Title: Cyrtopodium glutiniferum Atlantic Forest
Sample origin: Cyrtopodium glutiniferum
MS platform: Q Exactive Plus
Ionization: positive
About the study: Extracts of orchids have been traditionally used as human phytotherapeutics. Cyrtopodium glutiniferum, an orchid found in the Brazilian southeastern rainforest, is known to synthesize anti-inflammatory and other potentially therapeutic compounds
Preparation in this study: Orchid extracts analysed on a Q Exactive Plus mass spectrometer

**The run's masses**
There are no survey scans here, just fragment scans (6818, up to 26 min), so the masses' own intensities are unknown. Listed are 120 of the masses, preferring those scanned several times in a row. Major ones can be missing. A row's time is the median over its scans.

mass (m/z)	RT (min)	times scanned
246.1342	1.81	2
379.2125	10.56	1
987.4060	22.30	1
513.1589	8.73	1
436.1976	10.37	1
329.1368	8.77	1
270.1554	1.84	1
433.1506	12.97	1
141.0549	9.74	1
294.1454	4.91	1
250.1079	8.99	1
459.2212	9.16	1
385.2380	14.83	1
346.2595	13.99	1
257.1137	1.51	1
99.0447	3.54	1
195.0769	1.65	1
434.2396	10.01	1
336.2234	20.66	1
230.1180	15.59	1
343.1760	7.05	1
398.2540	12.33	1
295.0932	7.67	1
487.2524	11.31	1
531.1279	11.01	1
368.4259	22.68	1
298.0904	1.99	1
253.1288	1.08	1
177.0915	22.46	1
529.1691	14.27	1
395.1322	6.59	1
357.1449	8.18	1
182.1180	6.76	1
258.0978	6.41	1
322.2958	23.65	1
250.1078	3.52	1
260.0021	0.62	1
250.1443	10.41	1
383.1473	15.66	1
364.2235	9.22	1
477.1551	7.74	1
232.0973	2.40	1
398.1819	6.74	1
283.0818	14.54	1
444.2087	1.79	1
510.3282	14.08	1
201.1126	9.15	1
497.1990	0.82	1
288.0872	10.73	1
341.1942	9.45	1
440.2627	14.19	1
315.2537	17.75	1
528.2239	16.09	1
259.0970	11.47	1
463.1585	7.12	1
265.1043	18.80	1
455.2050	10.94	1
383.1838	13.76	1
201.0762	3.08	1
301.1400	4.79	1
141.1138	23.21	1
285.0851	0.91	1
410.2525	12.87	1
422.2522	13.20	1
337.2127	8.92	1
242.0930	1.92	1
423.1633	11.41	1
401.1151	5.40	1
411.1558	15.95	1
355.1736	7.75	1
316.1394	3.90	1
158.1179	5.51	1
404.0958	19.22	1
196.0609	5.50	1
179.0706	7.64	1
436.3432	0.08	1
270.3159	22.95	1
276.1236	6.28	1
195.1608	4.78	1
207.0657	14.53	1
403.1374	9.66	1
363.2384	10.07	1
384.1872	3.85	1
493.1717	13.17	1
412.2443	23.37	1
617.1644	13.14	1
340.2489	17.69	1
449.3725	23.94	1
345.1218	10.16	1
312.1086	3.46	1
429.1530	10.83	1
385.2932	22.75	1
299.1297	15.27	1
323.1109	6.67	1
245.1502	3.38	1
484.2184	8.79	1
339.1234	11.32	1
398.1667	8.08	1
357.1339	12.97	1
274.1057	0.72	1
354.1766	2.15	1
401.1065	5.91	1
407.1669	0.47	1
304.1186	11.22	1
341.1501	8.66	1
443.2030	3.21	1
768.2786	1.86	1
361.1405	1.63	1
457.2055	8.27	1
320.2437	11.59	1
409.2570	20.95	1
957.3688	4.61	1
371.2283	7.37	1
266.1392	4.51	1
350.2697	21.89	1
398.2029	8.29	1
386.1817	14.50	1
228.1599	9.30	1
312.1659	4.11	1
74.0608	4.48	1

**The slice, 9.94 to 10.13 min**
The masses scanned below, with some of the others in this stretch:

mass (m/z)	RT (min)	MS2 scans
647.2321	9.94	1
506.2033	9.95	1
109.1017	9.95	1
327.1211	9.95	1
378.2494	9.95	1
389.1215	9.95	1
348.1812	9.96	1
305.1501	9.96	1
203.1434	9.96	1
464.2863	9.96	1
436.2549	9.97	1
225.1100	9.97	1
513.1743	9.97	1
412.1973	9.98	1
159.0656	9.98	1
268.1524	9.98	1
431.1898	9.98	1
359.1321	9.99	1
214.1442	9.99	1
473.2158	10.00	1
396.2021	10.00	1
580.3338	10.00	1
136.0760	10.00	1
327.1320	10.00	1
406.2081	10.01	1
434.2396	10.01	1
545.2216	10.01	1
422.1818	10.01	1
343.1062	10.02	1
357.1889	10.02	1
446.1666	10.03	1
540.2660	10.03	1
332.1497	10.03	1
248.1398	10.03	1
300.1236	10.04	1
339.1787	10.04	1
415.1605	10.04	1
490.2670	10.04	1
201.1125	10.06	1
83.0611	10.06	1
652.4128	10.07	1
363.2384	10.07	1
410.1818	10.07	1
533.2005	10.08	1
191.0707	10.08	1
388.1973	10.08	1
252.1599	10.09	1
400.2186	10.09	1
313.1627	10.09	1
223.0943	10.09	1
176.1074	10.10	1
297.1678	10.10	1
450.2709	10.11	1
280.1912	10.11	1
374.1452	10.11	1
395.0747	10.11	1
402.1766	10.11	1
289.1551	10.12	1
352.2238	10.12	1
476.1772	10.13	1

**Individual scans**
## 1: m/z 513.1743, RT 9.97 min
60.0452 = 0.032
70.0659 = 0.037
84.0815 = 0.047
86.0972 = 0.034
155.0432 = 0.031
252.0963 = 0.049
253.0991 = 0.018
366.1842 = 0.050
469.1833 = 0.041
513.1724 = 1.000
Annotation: By mass alone: 86.0972 C5H12N+, 84.0815 C5H10N+, 70.0659 C4H8N+, 60.0452 C2H6NO+. No confident formula. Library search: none.

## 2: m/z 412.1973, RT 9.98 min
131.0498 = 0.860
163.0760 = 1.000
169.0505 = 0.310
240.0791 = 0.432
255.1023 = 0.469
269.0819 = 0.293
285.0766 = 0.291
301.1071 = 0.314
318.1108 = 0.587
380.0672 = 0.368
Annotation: By mass alone: 169.0505 C8H9O4+. No confident formula. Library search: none.

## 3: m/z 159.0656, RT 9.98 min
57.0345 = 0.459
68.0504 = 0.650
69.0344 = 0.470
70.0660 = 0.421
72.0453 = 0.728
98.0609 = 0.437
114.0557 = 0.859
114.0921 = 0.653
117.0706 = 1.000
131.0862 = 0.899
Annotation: By mass alone: 114.0557 C5H8NO2+, 98.0609 C5H8NO+. No confident formula. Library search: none.

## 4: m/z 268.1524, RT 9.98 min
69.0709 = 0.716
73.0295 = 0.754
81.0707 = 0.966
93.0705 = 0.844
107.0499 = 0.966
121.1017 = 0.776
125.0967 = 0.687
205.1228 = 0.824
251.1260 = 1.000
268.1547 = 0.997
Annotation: Likely formula C12H23NO4 ([M+Na]+, ion C12H23NNaO4+). Another ion of the same compound would help confirm this.
Annotated peaks: 69.0709: C5H9+ | 73.0295: C3H5O2+ | 81.0707: C6H9+ | 93.0705: C7H9+ | 107.0499: C7H7O+ | 121.1017: C9H13+ | 125.0967: C8H13O+ | 251.1260: C12H20NaO4+ | 268.1547: C12H23NNaO4+ (precursor)

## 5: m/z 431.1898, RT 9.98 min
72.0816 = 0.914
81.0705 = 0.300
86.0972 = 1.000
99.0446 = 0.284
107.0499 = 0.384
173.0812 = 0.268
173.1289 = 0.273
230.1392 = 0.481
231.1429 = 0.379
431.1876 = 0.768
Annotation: By mass alone: 173.1289 C8H17N2O2+, 107.0499 C7H7O+, 99.0446 C5H7O2+, 86.0972 C5H12N+, 81.0705 C6H9+, 72.0816 C4H10N+. No confident formula. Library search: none.

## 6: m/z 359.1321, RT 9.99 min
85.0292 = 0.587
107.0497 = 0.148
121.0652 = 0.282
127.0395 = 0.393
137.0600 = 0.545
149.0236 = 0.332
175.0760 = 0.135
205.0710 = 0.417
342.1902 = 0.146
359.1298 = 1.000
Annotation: By mass alone: 127.0395 C6H7O3+, 121.0652 C8H9O+, 107.0497 C7H7O+, 85.0292 C4H5O2+. No confident formula. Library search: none.

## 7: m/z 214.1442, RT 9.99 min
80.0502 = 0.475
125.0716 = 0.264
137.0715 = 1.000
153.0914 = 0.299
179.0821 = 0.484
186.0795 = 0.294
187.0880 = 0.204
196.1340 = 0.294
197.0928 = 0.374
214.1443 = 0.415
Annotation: Ion formula probably C11H20NO3+. Some main peaks are unassigned, so the spectrum may be mixed.

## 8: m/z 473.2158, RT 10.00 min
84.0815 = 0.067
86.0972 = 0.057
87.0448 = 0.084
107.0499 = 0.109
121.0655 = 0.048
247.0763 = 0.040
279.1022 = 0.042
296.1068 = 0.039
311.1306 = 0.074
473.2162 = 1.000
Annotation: By mass alone: 121.0655 C8H9O+, 107.0499 C7H7O+, 87.0448 C4H7O2+, 86.0972 C5H12N+, 84.0815 C5H10N+. No confident formula. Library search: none.

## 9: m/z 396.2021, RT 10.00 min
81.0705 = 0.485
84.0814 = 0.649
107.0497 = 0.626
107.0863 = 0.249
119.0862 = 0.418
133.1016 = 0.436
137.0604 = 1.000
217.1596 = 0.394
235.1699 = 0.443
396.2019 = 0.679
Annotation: Ion formula probably C20H30NO7+.
Annotated peaks: 81.0705: C6H9+ | 107.0497: C7H7O+ | 107.0863: C8H11+ | 119.0862: C9H11+ | 133.1016: C10H13+ | 137.0604: C8H9O2+ | 217.1596: C15H21O+ | 235.1699: C15H23O2+ | 396.2019: C20H30NO7+ (precursor)

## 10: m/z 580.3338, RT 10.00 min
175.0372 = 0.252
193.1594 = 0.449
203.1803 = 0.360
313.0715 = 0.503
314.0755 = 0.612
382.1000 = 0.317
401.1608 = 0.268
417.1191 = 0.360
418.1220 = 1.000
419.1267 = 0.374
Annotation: Ion formula C27H50NO12+; adduct and structure open. A better scan would help confirm this.

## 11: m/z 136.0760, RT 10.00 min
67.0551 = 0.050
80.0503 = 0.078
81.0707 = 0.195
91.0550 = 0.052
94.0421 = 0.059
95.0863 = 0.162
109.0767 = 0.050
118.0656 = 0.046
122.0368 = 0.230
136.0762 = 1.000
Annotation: Ion formula C8H10NO+; adduct and structure open.
Annotated peaks: 67.0551: C5H7+ | 80.0503: C5H6N+ | 81.0707: C6H9+ | 91.0550: C7H7+ | 94.0421: C6H6O+• | 118.0656: C8H8N+ | 136.0762: C8H10NO+ (precursor)

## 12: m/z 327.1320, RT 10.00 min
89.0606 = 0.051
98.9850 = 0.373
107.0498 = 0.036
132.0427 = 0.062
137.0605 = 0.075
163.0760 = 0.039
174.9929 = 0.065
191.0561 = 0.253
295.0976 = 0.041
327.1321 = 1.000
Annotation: Ion formula probably C16H20N2NaO4+.
Annotated peaks: 107.0498: C7H7O+ | 132.0427: C6H7NNaO+ | 137.0605: C8H9O2+ | 163.0760: C10H11O2+ | 191.0561: C8H10NNaO3+• | 327.1321: C16H20N2NaO4+ (precursor)
Ranked candidates for C16H20N2O4 [M+Na]+: Tomaymycin, CC=C1CC2C(OC)Nc3cc(O)c(OC)cc3C(=O)N2C1: 22% | something else: 78%

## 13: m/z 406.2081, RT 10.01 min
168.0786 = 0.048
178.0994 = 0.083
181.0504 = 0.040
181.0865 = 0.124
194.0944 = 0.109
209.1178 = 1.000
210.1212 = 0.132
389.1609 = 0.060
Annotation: Likely formula C18H28O9 ([M+NH4]+, ion C18H32NO9+).
Annotated peaks: 181.0504: C9H9O4+ | 181.0865: C10H13O3+ | 194.0944: C11H14O3+• | 209.1178: C12H17O3+

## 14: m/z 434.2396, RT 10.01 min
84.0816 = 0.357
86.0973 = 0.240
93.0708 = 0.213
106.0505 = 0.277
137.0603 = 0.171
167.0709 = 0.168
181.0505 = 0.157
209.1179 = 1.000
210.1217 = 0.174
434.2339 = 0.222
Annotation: Ion formula probably C20H36NO9+. Another ion of the same compound would help confirm this.
Annotated peaks: 84.0816: C5H10N+ | 86.0973: C5H12N+ | 93.0708: C7H9+ | 106.0505: C3H8NO3+ | 137.0603: C8H9O2+ | 167.0709: C9H11O3+ | 181.0505: C9H9O4+ | 209.1179: C12H17O3+

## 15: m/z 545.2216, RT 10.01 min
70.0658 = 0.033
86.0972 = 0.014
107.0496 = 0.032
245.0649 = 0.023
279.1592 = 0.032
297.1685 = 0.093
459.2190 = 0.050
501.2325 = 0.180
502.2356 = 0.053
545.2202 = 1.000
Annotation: Losses from the precursor: CO2 to 501.2325. By mass alone: 107.0496 C7H7O+, 86.0972 C5H12N+, 70.0658 C4H8N+. No confident formula. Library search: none.

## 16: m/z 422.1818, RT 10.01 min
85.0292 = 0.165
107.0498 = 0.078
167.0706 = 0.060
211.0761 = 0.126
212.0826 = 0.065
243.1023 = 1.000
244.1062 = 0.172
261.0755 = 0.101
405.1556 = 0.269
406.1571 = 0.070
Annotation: Likely formula C21H24O8 ([M+NH4]+, ion C21H28NO8+).
Annotated peaks: 85.0292: C4H5O2+ | 107.0498: C7H7O+ | 167.0706: C9H11O3+ | 211.0761: C14H11O2+ | 243.1023: C15H15O3+ | 405.1556: C21H25O8+

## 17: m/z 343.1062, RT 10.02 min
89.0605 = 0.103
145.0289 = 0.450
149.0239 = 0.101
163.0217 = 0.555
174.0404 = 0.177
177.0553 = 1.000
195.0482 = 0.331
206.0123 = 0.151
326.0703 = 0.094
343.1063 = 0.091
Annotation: Likely formula C16H20N2O4 ([M+K]+, ion C16H20KN2O4+). Another ion of the same compound would help confirm this.
Annotated peaks: 145.0289: C9H5O2+ | 149.0239: C8H5O3+ | 177.0553: C10H9O3+ | 343.1063: C16H20KN2O4+ (precursor)

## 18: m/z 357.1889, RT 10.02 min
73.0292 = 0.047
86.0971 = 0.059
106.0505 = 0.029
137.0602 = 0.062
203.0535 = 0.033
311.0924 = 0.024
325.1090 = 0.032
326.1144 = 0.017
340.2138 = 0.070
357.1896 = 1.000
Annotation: By mass alone: 106.0505 C3H8NO3+, 86.0971 C5H12N+, 73.0292 C3H5O2+. No confident formula. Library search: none.

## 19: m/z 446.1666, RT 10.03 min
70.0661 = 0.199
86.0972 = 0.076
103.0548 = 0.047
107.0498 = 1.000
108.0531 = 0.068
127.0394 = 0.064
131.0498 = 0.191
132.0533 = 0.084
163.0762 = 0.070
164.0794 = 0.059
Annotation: Likely formula C19H24O11 ([M+NH4]+, ion C19H28NO11+).
Annotated peaks: 103.0548: C8H7+ | 107.0498: C7H7O+ | 127.0394: C6H7O3+ | 131.0498: C9H7O+ | 163.0762: C10H11O2+

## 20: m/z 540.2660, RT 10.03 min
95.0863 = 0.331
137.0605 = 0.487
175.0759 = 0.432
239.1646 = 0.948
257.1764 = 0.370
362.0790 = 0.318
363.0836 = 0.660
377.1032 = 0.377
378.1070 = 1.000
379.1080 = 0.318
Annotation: Likely formula C23H38O13 ([M+NH4]+, ion C23H42NO13+). Another ion of the same compound would help confirm this.
Annotated peaks: 95.0863: C7H11+ | 137.0605: C8H9O2+ | 175.0759: C11H11O2+ | 239.1646: C14H23O3+ | 257.1764: C14H25O4+

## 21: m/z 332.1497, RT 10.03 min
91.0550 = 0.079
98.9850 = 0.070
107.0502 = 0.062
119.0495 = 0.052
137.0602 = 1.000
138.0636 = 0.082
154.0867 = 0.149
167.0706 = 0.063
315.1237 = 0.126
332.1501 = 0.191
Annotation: Tentatively COc1cc(CCC(=O)NCCc2ccc(O)c(O)c2)ccc1O or a related isomer (C18H21NO5, [M+H]+).
Annotated peaks: 91.0550: C7H7+ | 107.0502: C7H7O+ | 119.0495: C8H7O+ | 137.0602: C8H9O2+ | 154.0867: C8H12NO2+ | 167.0706: C9H11O3+ | 315.1237: C18H19O5+ | 332.1501: C18H22NO5+ (precursor)
Ranked candidates for C18H21NO5 [M+H]+: COc1cc(CCC(=O)NCCc2ccc(O)c(O)c2)ccc1O: 26% | something else: 74%

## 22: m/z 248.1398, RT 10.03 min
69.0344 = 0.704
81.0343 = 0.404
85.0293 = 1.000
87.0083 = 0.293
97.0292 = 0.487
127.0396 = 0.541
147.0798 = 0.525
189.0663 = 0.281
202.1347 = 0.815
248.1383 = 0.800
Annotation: Losses from the precursor: CH2O2 to 202.1347, C3H9N to 189.0663. By mass alone: 97.0292 C5H5O2+, 85.0293 C4H5O2+, 81.0343 C5H5O+. No confident formula. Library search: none.

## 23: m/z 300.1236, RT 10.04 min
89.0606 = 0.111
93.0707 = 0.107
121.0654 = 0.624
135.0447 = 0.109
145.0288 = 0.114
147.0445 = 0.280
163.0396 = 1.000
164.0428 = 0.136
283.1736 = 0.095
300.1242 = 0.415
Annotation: [M+H]+ of C17H17NO4. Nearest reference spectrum n-trans-caffeoyltyramine, O=C(C=Cc1ccc(O)c(O)c1)NCCc1ccc(O)cc1; the fit is partial, so an isomer is as likely.
Annotated peaks: 93.0707: C7H9+ | 121.0654: C8H9O+ | 135.0447: C8H7O2+ | 145.0288: C9H5O2+ | 163.0396: C9H7O3+ | 300.1242: C17H18NO4+ (precursor)

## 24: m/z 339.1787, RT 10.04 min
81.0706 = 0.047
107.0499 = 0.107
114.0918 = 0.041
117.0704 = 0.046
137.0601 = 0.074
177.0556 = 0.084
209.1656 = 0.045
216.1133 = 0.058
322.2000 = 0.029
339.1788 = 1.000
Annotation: By mass alone: 117.0704 C9H9+, 114.0918 C6H12NO+, 107.0499 C7H7O+, 81.0706 C6H9+. No confident formula. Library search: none.

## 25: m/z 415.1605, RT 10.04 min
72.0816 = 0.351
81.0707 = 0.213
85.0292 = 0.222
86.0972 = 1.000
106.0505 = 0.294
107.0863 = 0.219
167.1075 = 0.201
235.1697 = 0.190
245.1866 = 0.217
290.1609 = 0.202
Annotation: By mass alone: 167.1075 C10H15O2+, 107.0863 C8H11+, 106.0505 C3H8NO3+, 86.0972 C5H12N+, 85.0292 C4H5O2+, 81.0707 C6H9+, 72.0816 C4H10N+. No confident formula. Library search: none.

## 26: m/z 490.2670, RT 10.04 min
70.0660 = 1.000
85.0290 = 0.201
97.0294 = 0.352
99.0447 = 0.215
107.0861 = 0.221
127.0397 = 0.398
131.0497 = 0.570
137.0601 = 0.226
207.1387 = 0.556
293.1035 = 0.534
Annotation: By mass alone: 127.0397 C6H7O3+, 107.0861 C8H11+, 99.0447 C5H7O2+, 97.0294 C5H5O2+, 85.0290 C4H5O2+. No confident formula. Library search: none.

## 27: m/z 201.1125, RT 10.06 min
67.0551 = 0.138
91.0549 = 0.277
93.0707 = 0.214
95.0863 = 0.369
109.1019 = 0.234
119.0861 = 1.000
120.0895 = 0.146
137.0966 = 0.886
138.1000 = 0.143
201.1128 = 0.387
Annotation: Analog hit: Azelaic acid | O=C(O)CCCCCCCC(=O)O | [M+H]+ | delta +12.0000 | +C. (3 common, 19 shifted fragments) Likely C10H16O4, observed as [M+H]+. The link is tentative.
Annotated peaks: 67.0551: C5H7+ | 91.0549: C7H7+ | 93.0707: C7H9+ | 95.0863: C7H11+ | 109.1019: C8H13+ | 119.0861: C9H11+ | 137.0966: C9H13O+ | 201.1128: C10H17O4+ (precursor)

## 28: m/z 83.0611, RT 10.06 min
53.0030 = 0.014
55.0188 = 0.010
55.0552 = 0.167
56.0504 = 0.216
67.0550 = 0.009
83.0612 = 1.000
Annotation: Ion formula probably C4H7N2+.
Annotated peaks: 56.0504: C3H6N+ | 83.0612: C4H7N2+ (precursor)
Ranked candidates for C4H6N2 [M+H]+: Fomepizole, Cc1cn[nH]c1: 9% | 4-methylimidazole, Cc1cnc[nH]1: 7% | 1-Methylimidazole, Cn1ccnc1: 5% | 2-Methylimidazole, Cc1ncc[nH]1: 4% | something else: 75%

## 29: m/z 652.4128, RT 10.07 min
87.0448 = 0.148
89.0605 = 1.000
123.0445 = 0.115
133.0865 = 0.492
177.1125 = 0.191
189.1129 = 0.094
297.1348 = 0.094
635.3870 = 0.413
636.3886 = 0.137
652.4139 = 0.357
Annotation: C28H58O15, [M+NH4]+: HO-PEG14-OH or an isomer (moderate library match). OCCOCCOCCOCCOCCOCCOCCOCCOCCOCCOCCOCCOCCOCCO.
Annotated peaks: 87.0448: C4H7O2+ | 89.0605: C4H9O2+ | 133.0865: C6H13O3+ | 177.1125: C8H17O4+ | 635.3870: C28H59O15+ | 652.4139: C28H62NO15+ (precursor)

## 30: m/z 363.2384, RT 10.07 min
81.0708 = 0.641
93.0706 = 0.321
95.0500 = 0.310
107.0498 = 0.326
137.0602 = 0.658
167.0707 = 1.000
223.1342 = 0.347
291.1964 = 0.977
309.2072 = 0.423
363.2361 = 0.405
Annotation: Likely formula C18H34O7 ([M+H]+, ion C18H35O7+).
Annotated peaks: 81.0708: C6H9+ | 93.0706: C7H9+ | 95.0500: C6H7O+ | 107.0498: C7H7O+ | 137.0602: C8H9O2+ | 167.0707: C9H11O3+ | 291.1964: C18H27O3+ | 309.2072: C18H29O4+ | 363.2361: C18H35O7+ (precursor)

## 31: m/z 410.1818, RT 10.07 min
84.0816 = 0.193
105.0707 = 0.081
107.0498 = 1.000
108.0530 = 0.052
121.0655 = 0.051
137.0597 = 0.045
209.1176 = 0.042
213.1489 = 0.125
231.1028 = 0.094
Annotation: Likely formula C20H24O8 ([M+NH4]+, ion C20H28NO8+).
Annotated peaks: 105.0707: C8H9+ | 107.0498: C7H7O+ | 121.0655: C8H9O+ | 137.0597: C8H9O2+ | 209.1176: C12H17O3+ | 213.1489: C12H21O3+ | 231.1028: C14H15O3+

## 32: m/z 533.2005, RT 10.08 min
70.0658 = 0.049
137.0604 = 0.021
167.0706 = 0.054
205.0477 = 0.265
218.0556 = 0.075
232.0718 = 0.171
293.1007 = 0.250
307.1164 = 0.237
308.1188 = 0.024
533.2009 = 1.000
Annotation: By mass alone: 137.0604 C8H9O2+, 70.0658 C4H8N+. No confident formula. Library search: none.

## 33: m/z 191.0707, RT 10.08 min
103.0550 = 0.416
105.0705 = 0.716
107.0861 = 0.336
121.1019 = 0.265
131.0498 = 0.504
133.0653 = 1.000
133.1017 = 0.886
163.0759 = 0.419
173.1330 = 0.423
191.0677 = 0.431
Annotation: Ion formula C11H11O3+; adduct and structure open.
Annotated peaks: 103.0550: C8H7+ | 105.0705: C8H9+ | 107.0861: C8H11+ | 131.0498: C9H7O+ | 133.0653: C9H9O+ | 163.0759: C10H11O2+

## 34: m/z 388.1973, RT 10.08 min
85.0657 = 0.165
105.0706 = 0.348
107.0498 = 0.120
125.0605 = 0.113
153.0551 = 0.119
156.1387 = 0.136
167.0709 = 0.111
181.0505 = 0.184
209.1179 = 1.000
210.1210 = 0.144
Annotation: Likely formula C18H26O8 ([M+NH4]+, ion C18H30NO8+).
Annotated peaks: 85.0657: C5H9O+ | 105.0706: C8H9+ | 107.0498: C7H7O+ | 125.0605: C7H9O2+ | 153.0551: C8H9O3+ | 156.1387: C9H18NO+ | 167.0709: C9H11O3+ | 181.0505: C9H9O4+ | 209.1179: C12H17O3+

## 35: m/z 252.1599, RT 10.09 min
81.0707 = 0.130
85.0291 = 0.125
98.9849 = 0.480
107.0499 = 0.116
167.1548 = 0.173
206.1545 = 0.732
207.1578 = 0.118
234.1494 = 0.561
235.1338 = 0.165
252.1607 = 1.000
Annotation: Likely formula C14H21NO3 ([M+H]+, ion C14H22NO3+).
Annotated peaks: 81.0707: C6H9+ | 85.0291: C4H5O2+ | 107.0499: C7H7O+ | 206.1545: C13H20NO+ | 234.1494: C14H20NO2+ | 235.1338: C14H19O3+ | 252.1607: C14H22NO3+ (precursor)

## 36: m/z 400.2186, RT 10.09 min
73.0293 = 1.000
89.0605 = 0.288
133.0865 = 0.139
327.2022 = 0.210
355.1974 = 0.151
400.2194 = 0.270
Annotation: Ion formula probably C16H34NO10+.
Annotated peaks: 73.0293: C3H5O2+ | 89.0605: C4H9O2+ | 133.0865: C6H13O3+ | 327.2022: C14H31O8+ | 355.1974: C15H31O9+ | 400.2194: C16H34NO10+ (precursor)
Ranked candidates for C16H30O10 [M+NH4]+: O=C(O)CCOCCOCCOCCOCCOCCOCCC(=O)O: 38% | O=COCCOCCOCCOCCOCCOCCOCCOC=O (in silico): 3% | something else: 59%

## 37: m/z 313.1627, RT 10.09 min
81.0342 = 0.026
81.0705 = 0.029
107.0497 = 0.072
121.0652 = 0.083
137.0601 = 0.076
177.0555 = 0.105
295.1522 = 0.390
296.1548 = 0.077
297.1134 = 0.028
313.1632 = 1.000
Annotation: Losses from the precursor: H2O to 295.1522. By mass alone: 121.0652 C8H9O+, 107.0497 C7H7O+, 81.0705 C6H9+, 81.0342 C5H5O+. Formula candidates: C20H25OS+ 0.20. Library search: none.

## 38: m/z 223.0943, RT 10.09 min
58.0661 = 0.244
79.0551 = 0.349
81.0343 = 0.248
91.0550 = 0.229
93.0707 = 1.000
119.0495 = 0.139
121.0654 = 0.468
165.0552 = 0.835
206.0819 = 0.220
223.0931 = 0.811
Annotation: Appears at about the same time as scan 27, and together they fit one molecule, C10H16O4, as [M+H]+ there and [M+Na]+ here. Going by this scan only: By mass alone: 93.0707 C7H9+, 81.0343 C5H5O+, 79.0551 C6H7+. No confident formula. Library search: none.

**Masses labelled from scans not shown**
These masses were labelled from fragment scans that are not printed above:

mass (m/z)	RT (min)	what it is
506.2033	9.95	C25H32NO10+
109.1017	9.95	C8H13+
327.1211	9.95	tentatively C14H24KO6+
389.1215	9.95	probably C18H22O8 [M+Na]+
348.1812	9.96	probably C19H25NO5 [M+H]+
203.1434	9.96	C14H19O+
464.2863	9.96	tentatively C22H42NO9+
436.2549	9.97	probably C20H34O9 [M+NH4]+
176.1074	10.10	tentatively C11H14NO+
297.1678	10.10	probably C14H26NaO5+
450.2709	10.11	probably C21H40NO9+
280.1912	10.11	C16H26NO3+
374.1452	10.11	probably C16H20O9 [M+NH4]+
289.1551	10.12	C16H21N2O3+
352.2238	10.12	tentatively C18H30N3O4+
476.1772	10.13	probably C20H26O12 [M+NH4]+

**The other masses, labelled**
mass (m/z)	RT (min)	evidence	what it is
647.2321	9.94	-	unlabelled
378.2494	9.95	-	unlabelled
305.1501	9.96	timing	probably [M+H]+ of the molecule that gives 343.1062 (C16H20N2O4)
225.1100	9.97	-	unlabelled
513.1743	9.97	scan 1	unlabelled
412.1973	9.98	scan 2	unlabelled
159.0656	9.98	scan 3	unlabelled
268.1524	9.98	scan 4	probably C12H23NO4 [M+Na]+
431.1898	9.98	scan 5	unlabelled
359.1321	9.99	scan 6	unlabelled
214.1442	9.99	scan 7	tentatively C11H20NO3+ (the spectrum may be mixed)
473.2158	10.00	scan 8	unlabelled
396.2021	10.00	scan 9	tentatively C20H30NO7+
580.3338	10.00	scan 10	probably C27H50NO12+
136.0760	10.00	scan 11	C8H10NO+
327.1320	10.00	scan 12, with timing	probably [M+Na]+ of the molecule that gives 343.1062 (C16H20N2O4)
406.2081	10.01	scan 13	probably C18H28O9 [M+NH4]+
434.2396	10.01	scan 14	tentatively C20H36NO9+
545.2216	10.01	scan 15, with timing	probably [M+Na]+ of the molecule that gives 540.2660 (C23H38O13)
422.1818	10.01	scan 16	probably C21H24O8 [M+NH4]+
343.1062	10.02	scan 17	probably C16H20N2O4 [M+K]+
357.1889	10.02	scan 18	unlabelled
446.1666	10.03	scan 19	probably C19H24O11 [M+NH4]+
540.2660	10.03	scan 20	probably C23H38O13 [M+NH4]+
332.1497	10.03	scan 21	tentatively COc1cc(CCC(=O)NCCc2ccc(O)c(O)c2)ccc1O or an isomer, C18H21NO5 [M+H]+
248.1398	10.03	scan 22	unlabelled
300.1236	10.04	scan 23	tentatively n-trans-caffeoyltyramine or an isomer, C17H17NO4 [M+H]+
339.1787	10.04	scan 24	unlabelled
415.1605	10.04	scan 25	unlabelled
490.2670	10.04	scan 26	unlabelled
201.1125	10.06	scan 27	probably C10H16O4 [M+H]+
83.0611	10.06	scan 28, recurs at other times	tentatively C4H7N2+ (perhaps background, or a peak's tail)
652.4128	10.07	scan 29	tentatively HO-PEG14-OH or an isomer, C28H58O15 [M+NH4]+, usually a lab contaminant
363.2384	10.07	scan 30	probably C18H34O7 [M+H]+
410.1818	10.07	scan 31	probably C20H24O8 [M+NH4]+
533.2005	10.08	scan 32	unlabelled
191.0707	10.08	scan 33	C11H11O3+
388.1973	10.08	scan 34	probably C18H26O8 [M+NH4]+
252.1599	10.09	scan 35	probably C14H21NO3 [M+H]+
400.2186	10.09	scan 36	tentatively C16H34NO10+
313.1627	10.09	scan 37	unlabelled
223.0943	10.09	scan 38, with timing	probably [M+Na]+ of the molecule that gives 201.1125 (C10H16O4)
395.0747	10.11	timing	probably [M+K]+ of the molecule that gives 374.1452 (C16H20O9)
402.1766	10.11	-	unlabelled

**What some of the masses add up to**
- At 10.02 min, 3 masses probably come from one molecule, C16H20N2O4: 343.1062 [M+K]+, 305.1501 [M+H]+ and 327.1320 [M+Na]+.
- At 10.03 min, 2 masses probably come from one molecule, C23H38O13: 540.2660 [M+NH4]+ and 545.2216 [M+Na]+.
- At 10.06 min, 2 masses probably come from one molecule, C10H16O4: 201.1125 [M+H]+ and 223.0943 [M+Na]+.
- At 10.11 min, 2 masses probably come from one molecule, C16H20O9: 374.1452 [M+NH4]+ and 395.0747 [M+K]+.